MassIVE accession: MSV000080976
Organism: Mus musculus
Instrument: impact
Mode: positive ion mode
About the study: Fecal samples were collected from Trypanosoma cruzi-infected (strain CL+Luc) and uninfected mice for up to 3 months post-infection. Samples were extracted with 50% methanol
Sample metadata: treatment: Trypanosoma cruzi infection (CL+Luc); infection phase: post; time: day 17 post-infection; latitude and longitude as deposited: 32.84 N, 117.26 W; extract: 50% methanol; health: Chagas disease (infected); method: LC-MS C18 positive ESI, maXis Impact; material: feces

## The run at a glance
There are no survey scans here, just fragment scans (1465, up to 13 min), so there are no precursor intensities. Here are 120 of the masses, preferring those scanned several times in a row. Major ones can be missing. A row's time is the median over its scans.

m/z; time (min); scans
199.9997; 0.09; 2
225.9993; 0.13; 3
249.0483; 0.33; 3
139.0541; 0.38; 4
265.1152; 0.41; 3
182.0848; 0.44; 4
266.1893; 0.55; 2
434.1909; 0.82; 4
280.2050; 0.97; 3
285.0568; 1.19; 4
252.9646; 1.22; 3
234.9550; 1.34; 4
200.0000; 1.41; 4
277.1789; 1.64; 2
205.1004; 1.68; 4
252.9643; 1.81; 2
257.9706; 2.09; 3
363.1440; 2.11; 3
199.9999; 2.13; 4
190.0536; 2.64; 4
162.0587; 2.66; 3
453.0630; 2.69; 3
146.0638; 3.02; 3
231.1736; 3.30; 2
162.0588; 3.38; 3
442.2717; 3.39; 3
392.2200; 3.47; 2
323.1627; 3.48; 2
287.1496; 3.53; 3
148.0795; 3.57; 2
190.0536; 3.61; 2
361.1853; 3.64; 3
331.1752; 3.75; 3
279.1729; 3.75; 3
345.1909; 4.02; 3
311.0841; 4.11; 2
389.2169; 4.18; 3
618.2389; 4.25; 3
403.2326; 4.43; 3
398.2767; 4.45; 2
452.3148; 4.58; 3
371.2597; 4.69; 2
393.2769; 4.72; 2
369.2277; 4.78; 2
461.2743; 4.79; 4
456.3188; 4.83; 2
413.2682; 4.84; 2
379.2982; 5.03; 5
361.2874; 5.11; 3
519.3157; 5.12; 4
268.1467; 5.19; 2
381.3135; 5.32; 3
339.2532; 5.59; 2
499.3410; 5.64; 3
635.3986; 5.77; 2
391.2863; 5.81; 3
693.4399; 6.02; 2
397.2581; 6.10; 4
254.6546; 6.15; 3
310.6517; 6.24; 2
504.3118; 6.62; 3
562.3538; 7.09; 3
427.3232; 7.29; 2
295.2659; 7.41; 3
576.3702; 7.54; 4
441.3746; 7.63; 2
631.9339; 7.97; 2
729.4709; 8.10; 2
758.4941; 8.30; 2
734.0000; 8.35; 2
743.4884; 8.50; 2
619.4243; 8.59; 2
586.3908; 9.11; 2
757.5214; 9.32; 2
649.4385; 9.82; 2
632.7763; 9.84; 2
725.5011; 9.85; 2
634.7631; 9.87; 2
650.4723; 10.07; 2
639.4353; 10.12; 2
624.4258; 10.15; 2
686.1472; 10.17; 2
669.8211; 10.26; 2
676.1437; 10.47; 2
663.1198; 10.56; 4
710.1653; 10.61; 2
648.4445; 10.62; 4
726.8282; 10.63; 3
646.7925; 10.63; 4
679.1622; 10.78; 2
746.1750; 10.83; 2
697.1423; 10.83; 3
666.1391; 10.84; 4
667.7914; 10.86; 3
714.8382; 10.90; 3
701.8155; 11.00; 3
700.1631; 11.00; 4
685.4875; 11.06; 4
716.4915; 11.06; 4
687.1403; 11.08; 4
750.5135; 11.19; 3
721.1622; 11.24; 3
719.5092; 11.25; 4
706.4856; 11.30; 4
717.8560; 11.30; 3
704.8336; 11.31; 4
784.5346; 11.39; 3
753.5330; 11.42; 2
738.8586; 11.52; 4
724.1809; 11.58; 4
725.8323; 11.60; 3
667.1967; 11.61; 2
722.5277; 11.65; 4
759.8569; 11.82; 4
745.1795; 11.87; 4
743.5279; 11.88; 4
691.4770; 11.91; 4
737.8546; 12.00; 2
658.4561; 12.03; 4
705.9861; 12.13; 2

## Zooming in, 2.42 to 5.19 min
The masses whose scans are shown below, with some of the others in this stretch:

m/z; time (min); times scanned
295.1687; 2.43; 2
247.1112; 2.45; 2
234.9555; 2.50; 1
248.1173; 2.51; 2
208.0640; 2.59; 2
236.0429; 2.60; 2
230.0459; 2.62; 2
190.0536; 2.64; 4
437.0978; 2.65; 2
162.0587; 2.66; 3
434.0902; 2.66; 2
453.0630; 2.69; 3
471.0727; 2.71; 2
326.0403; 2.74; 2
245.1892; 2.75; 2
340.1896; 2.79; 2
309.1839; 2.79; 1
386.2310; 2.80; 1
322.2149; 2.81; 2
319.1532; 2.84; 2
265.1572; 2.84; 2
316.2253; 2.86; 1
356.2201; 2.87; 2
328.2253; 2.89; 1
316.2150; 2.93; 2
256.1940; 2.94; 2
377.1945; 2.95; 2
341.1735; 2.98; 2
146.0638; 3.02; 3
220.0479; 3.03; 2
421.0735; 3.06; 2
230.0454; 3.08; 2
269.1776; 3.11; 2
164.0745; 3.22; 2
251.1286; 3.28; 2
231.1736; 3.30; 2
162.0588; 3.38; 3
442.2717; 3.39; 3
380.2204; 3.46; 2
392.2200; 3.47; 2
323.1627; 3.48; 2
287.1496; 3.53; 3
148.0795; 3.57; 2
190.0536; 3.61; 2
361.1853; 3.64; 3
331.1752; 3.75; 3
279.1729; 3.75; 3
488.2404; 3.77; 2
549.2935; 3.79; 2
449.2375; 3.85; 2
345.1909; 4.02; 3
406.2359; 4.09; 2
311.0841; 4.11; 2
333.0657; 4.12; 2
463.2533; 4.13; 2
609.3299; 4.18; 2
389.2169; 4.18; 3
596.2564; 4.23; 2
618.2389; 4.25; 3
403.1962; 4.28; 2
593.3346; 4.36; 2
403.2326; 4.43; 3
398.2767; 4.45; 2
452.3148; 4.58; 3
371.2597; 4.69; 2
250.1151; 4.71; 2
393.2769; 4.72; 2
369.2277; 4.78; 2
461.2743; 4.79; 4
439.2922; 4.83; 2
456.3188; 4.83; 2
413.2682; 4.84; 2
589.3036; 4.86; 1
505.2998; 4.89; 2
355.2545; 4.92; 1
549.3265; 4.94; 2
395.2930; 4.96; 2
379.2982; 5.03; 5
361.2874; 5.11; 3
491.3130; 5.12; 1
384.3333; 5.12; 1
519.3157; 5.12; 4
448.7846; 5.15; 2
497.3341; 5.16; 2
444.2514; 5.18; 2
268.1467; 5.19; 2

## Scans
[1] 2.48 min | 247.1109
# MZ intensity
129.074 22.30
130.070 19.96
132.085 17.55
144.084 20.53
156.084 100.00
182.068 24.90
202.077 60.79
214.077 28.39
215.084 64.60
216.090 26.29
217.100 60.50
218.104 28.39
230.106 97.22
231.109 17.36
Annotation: Mass differences fit CH2O to 217.100, CH4O to 215.084. Ion formula probably C13H15N2O3+. A better scan would help confirm this. Some main peaks are unassigned, so the spectrum may be mixed.

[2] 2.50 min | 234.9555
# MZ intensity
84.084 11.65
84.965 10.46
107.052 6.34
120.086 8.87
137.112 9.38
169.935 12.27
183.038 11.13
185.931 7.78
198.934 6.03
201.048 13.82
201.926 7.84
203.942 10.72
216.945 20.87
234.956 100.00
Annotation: Likely inorganic or metal-containing ion. A better scan would help confirm this. Estimated probability 0.73.

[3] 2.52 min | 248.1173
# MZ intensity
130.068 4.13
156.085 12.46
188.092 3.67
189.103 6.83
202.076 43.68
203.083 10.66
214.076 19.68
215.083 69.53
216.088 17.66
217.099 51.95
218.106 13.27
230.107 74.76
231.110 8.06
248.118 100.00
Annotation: Mass differences fit H2O to 230.107, CH2O to 218.106, C2H6O to 202.076.

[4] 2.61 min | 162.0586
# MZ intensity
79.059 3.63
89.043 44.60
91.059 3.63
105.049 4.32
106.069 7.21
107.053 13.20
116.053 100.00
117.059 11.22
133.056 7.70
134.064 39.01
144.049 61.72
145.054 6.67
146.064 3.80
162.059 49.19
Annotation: Mass differences fit H2O to 144.049, CO to 134.064, CH2O2 to 116.053. Ion formula probably C6H12NO2S+. A better scan would help confirm this. Estimated probability 0.86.

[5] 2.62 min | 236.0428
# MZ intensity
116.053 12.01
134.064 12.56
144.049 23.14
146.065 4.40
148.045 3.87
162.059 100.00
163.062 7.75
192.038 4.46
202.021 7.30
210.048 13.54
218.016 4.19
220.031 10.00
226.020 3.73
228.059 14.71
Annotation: Formula candidates: C8H14NO3S2+, score 0.19.

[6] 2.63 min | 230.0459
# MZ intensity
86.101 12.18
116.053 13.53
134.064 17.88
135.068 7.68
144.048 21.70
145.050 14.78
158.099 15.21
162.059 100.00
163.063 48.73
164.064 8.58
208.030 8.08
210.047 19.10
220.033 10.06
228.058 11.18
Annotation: Likely formula C7H13NO4S ([M+Na]+, ion C7H13NNaO4S+). Estimated probability 0.76. Class: Carboxylic acids and derivatives. This ion alone may not settle the call.

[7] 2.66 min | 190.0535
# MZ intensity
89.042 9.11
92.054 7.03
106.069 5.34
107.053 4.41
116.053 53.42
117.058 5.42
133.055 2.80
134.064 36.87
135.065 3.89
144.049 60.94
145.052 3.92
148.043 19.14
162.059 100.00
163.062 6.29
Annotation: Likely metal adduct ion. Estimated probability 0.68.

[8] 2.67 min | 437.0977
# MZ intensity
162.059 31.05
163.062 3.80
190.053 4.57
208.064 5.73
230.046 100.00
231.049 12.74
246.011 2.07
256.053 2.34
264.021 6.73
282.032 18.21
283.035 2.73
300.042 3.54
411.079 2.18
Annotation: Ion formula probably C20H18N2NaO8+. Estimated probability 0.87.

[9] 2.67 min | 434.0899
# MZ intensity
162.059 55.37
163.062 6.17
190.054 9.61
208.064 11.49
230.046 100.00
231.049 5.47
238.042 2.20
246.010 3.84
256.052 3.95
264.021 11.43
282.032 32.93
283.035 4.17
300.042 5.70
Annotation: Formula candidates: C15H20N3O10S+, score 0.20.

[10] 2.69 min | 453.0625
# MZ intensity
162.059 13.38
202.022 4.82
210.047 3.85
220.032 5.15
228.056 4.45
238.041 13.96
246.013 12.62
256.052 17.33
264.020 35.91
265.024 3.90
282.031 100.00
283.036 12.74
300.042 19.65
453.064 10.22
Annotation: Formula candidates: C18H17N2O10S+, score 0.26.

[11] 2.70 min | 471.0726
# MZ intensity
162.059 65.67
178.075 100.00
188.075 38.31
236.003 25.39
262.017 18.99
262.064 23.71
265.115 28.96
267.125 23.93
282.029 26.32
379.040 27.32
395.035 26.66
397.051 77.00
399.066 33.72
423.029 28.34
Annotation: Likely metal adduct ion. Estimated probability 0.60.

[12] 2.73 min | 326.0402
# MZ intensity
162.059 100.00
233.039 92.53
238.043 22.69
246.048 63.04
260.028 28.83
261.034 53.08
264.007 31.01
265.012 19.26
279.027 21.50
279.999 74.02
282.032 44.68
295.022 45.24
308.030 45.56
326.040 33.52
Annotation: Mass differences fit H2O to 308.030, C2H6O to 279.999. Peaks explained: 308.030 C11H10N5O2S2+, 279.999 C9H6N5O2S2+. Ion formula C11H12N5O3S2+; adduct and structure open. Estimated probability 0.95.

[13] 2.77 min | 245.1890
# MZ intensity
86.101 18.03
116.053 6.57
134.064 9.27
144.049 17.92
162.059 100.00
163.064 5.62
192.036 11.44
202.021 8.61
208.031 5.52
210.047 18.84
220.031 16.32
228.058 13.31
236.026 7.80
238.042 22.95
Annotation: Ion formula probably C12H25N2O3+. A better scan would help confirm this. Some main peaks are unassigned, so the spectrum may be mixed.

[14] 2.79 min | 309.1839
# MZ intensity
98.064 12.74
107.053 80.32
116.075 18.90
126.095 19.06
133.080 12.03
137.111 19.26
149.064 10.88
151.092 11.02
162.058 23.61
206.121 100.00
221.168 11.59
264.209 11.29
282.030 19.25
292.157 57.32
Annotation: Mass differences fit NH3 to 292.157. Ion formula probably C16H25N2O4+. A better scan would help confirm this. Some main peaks are unassigned, so the spectrum may be mixed.

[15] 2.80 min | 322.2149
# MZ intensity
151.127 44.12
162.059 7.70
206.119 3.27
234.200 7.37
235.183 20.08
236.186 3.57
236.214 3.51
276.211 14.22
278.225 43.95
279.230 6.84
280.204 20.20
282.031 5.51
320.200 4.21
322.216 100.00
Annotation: Mass differences fit C2H2O to 280.204, CO2 to 278.225, CH2O2 to 276.211.

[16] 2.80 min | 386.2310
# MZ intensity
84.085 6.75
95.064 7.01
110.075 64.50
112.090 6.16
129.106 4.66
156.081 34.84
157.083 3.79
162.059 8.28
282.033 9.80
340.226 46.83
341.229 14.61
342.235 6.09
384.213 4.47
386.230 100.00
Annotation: Mass differences fit CH2O2 to 340.226. Ion formula probably C18H32N3O6+. A better scan would help confirm this.

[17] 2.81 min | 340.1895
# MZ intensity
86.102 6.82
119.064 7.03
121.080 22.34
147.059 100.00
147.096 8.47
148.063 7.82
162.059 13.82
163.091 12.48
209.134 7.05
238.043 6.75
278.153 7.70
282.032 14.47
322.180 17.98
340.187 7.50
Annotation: Mass differences fit H2O to 322.180. Formula candidates: C14H31NO6P+, score 0.23.

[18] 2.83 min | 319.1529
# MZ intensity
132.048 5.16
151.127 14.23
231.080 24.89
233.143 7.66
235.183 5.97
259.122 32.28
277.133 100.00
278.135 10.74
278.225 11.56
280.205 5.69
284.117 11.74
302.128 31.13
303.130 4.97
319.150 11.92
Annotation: Mass differences fit NH3 to 302.128, H2O + NH3 to 284.117. Ion formula probably C14H19N6O3+. A better scan would help confirm this. Estimated probability 0.74.

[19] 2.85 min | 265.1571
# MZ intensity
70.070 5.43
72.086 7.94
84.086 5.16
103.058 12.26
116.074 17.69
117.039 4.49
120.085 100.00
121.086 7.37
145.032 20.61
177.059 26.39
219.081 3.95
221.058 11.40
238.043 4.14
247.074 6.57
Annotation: Likely formula C14H20N2O3 ([M+H]+, ion C14H21N2O3+). Some main peaks are unassigned, so the spectrum may be mixed.

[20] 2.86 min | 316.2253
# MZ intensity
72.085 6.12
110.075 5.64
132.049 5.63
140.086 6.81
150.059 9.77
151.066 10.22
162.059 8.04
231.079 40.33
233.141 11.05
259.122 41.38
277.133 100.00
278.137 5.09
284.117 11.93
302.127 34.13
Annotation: Ion formula probably C15H30N3O4+. A better scan would help confirm this. Some main peaks are unassigned, so the spectrum may be mixed.

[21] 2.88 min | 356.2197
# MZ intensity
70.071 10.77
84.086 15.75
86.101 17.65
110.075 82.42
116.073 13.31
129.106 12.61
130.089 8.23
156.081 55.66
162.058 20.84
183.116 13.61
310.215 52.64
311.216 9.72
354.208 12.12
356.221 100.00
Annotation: Mass differences fit CH2O2 to 310.215. Ion formula C17H30N3O5+; adduct and structure open. A better scan would help confirm this.

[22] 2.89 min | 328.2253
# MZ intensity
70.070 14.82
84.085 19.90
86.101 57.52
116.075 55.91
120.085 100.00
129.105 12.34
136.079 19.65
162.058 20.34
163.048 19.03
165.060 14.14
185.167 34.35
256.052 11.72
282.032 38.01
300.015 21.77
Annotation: Ion formula probably C16H30N3O4+. A better scan would help confirm this. Some main peaks are unassigned, so the spectrum may be mixed.

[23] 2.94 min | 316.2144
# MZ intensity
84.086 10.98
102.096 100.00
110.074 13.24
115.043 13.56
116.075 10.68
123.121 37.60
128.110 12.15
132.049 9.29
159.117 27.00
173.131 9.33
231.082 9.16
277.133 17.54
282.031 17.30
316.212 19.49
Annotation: Ion formula C16H30NO5+; adduct and structure open. A better scan would help confirm this. Some main peaks are unassigned, so the spectrum may be mixed.

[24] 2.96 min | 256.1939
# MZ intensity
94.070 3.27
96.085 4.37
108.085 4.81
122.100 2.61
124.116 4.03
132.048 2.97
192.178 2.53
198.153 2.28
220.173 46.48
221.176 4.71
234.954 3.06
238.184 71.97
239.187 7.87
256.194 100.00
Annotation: Mass differences fit H2O to 238.184, 2 H2O to 220.173. Likely formula C14H25NO3 ([M+H]+, ion C14H26NO3+). A better scan would help confirm this. Estimated probability 0.78.

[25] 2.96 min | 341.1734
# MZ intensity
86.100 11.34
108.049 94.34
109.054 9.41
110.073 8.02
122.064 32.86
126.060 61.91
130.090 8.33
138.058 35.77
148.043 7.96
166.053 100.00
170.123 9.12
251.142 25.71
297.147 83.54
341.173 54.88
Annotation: Ion formula probably C16H25N2O6+. May be an in-source fragment.

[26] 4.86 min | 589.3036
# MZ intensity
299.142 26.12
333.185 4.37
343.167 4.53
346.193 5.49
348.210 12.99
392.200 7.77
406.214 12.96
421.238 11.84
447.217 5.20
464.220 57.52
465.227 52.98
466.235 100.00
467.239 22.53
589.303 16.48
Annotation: Likely formula C33H40N4O6 ([M+H]+, ion C33H41N4O6+). Estimated probability 0.87. Class: Tetrapyrroles and derivatives.
Possible structures for C33H40N4O6 [M+H]+ (probability): CC=C1C(=CC2=NC(=Cc3[nH]c(CC4NC(=O)C(CC)=C4C)c(C)c3CCC(=O)O)C(CCC(=O)O)=C2C)NC(=O)C1C (in silico) 13%; other 87%

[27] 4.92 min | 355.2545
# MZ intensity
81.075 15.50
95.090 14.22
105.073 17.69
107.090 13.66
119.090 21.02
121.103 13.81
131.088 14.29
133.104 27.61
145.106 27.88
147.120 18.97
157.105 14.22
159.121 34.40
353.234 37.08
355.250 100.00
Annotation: Unknown.

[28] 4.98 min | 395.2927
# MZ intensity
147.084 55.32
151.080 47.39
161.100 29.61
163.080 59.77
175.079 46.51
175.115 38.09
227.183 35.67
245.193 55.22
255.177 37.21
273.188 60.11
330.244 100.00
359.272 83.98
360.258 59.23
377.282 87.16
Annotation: Mass differences fit H2O to 377.282, H2O + NH3 to 360.258, 2 H2O to 359.272. Ion formula C22H39N2O4+; adduct and structure open. A better scan would help confirm this. Some main peaks are unassigned, so the spectrum may be mixed.

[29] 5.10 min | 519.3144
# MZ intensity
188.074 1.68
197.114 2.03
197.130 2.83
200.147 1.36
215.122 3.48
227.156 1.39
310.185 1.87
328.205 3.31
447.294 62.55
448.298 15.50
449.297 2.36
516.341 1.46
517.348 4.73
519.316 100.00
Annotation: Ion formula probably C24H48NaO10+. This ion alone may not settle the call. Estimated probability 0.61.

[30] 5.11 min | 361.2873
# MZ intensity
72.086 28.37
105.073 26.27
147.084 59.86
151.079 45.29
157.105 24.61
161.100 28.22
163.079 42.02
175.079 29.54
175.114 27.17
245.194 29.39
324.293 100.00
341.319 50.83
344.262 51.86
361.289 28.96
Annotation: Mass differences fit NH3 to 344.262. Ion formula probably C22H37N2O2+. A better scan would help confirm this. Some main peaks are unassigned, so the spectrum may be mixed.

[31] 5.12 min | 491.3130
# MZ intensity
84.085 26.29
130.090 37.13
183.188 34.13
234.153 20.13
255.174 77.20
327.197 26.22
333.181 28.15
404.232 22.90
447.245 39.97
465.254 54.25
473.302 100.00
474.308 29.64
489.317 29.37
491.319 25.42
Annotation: Mass differences fit H2O to 473.302. Ion formula probably C27H43N2O6+. A better scan would help confirm this.

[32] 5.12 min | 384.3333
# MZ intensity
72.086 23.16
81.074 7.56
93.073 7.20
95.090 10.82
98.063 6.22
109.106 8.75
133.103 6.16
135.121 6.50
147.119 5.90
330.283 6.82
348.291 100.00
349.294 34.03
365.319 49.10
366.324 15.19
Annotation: Ion formula probably C22H43N2O3+. What was isolated is the M+1 isotope of that ion. Estimated probability 0.65.

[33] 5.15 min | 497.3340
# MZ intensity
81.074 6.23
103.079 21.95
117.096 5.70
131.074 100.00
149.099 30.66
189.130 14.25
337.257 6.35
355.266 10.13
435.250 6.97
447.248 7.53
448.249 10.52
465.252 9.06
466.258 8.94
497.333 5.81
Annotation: Ion formula probably C24H49O10+. This ion alone may not settle the call. Some main peaks are unassigned, so the spectrum may be mixed.

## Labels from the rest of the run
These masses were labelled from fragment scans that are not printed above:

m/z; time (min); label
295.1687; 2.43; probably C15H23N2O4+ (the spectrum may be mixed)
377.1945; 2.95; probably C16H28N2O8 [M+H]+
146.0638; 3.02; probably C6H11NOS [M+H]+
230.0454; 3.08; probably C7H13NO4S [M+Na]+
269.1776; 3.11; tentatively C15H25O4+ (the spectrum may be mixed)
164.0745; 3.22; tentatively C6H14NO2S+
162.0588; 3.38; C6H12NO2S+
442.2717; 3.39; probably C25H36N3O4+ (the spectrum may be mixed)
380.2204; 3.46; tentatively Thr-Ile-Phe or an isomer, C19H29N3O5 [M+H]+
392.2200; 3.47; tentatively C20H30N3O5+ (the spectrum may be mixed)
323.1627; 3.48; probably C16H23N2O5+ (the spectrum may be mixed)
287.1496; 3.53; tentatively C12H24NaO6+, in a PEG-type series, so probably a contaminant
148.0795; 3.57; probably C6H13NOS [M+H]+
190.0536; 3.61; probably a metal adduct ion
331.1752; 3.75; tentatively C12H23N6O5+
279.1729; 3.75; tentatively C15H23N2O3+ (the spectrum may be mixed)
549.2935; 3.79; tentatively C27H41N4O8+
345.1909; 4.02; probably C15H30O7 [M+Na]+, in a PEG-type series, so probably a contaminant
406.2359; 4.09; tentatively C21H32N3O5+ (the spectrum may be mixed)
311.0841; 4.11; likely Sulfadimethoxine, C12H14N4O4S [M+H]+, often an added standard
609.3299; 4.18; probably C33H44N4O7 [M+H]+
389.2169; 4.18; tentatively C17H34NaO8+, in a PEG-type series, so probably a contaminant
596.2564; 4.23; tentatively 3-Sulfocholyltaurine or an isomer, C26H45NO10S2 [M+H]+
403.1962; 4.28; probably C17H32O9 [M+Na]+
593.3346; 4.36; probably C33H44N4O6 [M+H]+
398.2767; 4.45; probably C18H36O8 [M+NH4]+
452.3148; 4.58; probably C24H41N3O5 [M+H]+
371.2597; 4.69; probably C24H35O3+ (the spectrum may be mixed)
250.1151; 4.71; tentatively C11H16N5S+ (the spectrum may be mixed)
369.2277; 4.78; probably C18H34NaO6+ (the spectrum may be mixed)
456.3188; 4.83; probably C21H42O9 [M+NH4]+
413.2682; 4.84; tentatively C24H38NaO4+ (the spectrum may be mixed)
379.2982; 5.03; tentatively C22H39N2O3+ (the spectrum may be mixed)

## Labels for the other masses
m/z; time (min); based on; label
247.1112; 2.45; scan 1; tentatively C13H15N2O3+ (the spectrum may be mixed)
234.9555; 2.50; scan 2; probably an inorganic or metal-containing ion
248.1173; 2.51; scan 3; unknown
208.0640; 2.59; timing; probably [M+H]+ of the molecule that gives 230.0459 (C7H13NO4S)
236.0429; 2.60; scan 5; unknown
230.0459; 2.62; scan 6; probably C7H13NO4S [M+Na]+
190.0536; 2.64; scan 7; probably a metal adduct ion
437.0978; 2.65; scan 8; tentatively C20H18N2NaO8+
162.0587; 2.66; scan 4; tentatively C6H12NO2S+
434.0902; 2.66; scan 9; unknown
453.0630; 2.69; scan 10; unknown
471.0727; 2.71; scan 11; probably a metal adduct ion
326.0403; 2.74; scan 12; C11H12N5O3S2+
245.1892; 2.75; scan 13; tentatively C12H25N2O3+ (the spectrum may be mixed)
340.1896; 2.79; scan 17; unknown
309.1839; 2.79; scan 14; tentatively C16H25N2O4+ (the spectrum may be mixed)
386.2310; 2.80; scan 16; tentatively C18H32N3O6+
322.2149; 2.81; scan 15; unknown
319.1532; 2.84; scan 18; tentatively C14H19N6O3+
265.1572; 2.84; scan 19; probably C14H20N2O3 [M+H]+ (the spectrum may be mixed)
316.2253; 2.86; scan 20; tentatively C15H30N3O4+ (the spectrum may be mixed)
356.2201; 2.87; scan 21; probably C17H30N3O5+
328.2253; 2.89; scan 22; tentatively C16H30N3O4+ (the spectrum may be mixed)
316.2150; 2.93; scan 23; probably C16H30NO5+ (the spectrum may be mixed)
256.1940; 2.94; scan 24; probably C14H25NO3 [M+H]+
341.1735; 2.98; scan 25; tentatively C16H25N2O6+
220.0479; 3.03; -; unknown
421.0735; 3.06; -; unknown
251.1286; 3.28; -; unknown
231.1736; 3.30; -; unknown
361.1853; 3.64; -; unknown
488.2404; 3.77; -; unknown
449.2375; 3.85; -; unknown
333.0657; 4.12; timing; probably [M+Na]+ of the molecule that gives 311.0841 (likely Sulfadimethoxine), often an added standard
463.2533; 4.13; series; probably a PEG-type polymer or detergent, in a series 44.026 Da apart in neutral mass
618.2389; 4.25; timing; probably [M+Na]+ of the molecule that gives 596.2564 (tentatively 3-Sulfocholyltaurine or an isomer)
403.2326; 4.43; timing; probably [M+Na]+ of the molecule that gives 398.2767 (C18H36O8)
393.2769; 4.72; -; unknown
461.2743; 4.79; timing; probably [M+Na]+ of the molecule that gives 456.3188 (C21H42O9)
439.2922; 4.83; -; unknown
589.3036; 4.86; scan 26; probably C33H40N4O6 [M+H]+
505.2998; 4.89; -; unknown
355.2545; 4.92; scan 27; unknown
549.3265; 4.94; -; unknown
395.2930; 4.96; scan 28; probably C22H39N2O4+ (the spectrum may be mixed)
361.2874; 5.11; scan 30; tentatively C22H37N2O2+ (the spectrum may be mixed)
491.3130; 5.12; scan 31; tentatively C27H43N2O6+
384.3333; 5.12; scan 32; perhaps an isotope peak of C22H43N2O3+
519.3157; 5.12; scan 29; tentatively C24H48NaO10+
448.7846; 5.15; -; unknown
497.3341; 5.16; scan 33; tentatively C24H49O10+ (the spectrum may be mixed)
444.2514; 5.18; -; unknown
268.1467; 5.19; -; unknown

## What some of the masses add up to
- At 2.62 min, 2 masses probably come from one molecule, C7H13NO4S: 230.0459 [M+Na]+ and 208.0640 [M+H]+.
- At 4.11 min, 2 masses probably come from one molecule, likely Sulfadimethoxine (C12H14N4O4S), often an added standard: 311.0841 [M+H]+ and 333.0657 [M+Na]+.
- At 4.23 min, 2 masses probably come from one molecule, tentatively 3-Sulfocholyltaurine or an isomer (C26H45NO10S2): 596.2564 [M+H]+ and 618.2389 [M+Na]+.
- At 4.45 min, 2 masses probably come from one molecule, C18H36O8: 398.2767 [M+NH4]+ and 403.2326 [M+Na]+.
- At 4.83 min, 2 masses probably come from one molecule, C21H42O9: 456.3188 [M+NH4]+ and 461.2743 [M+Na]+.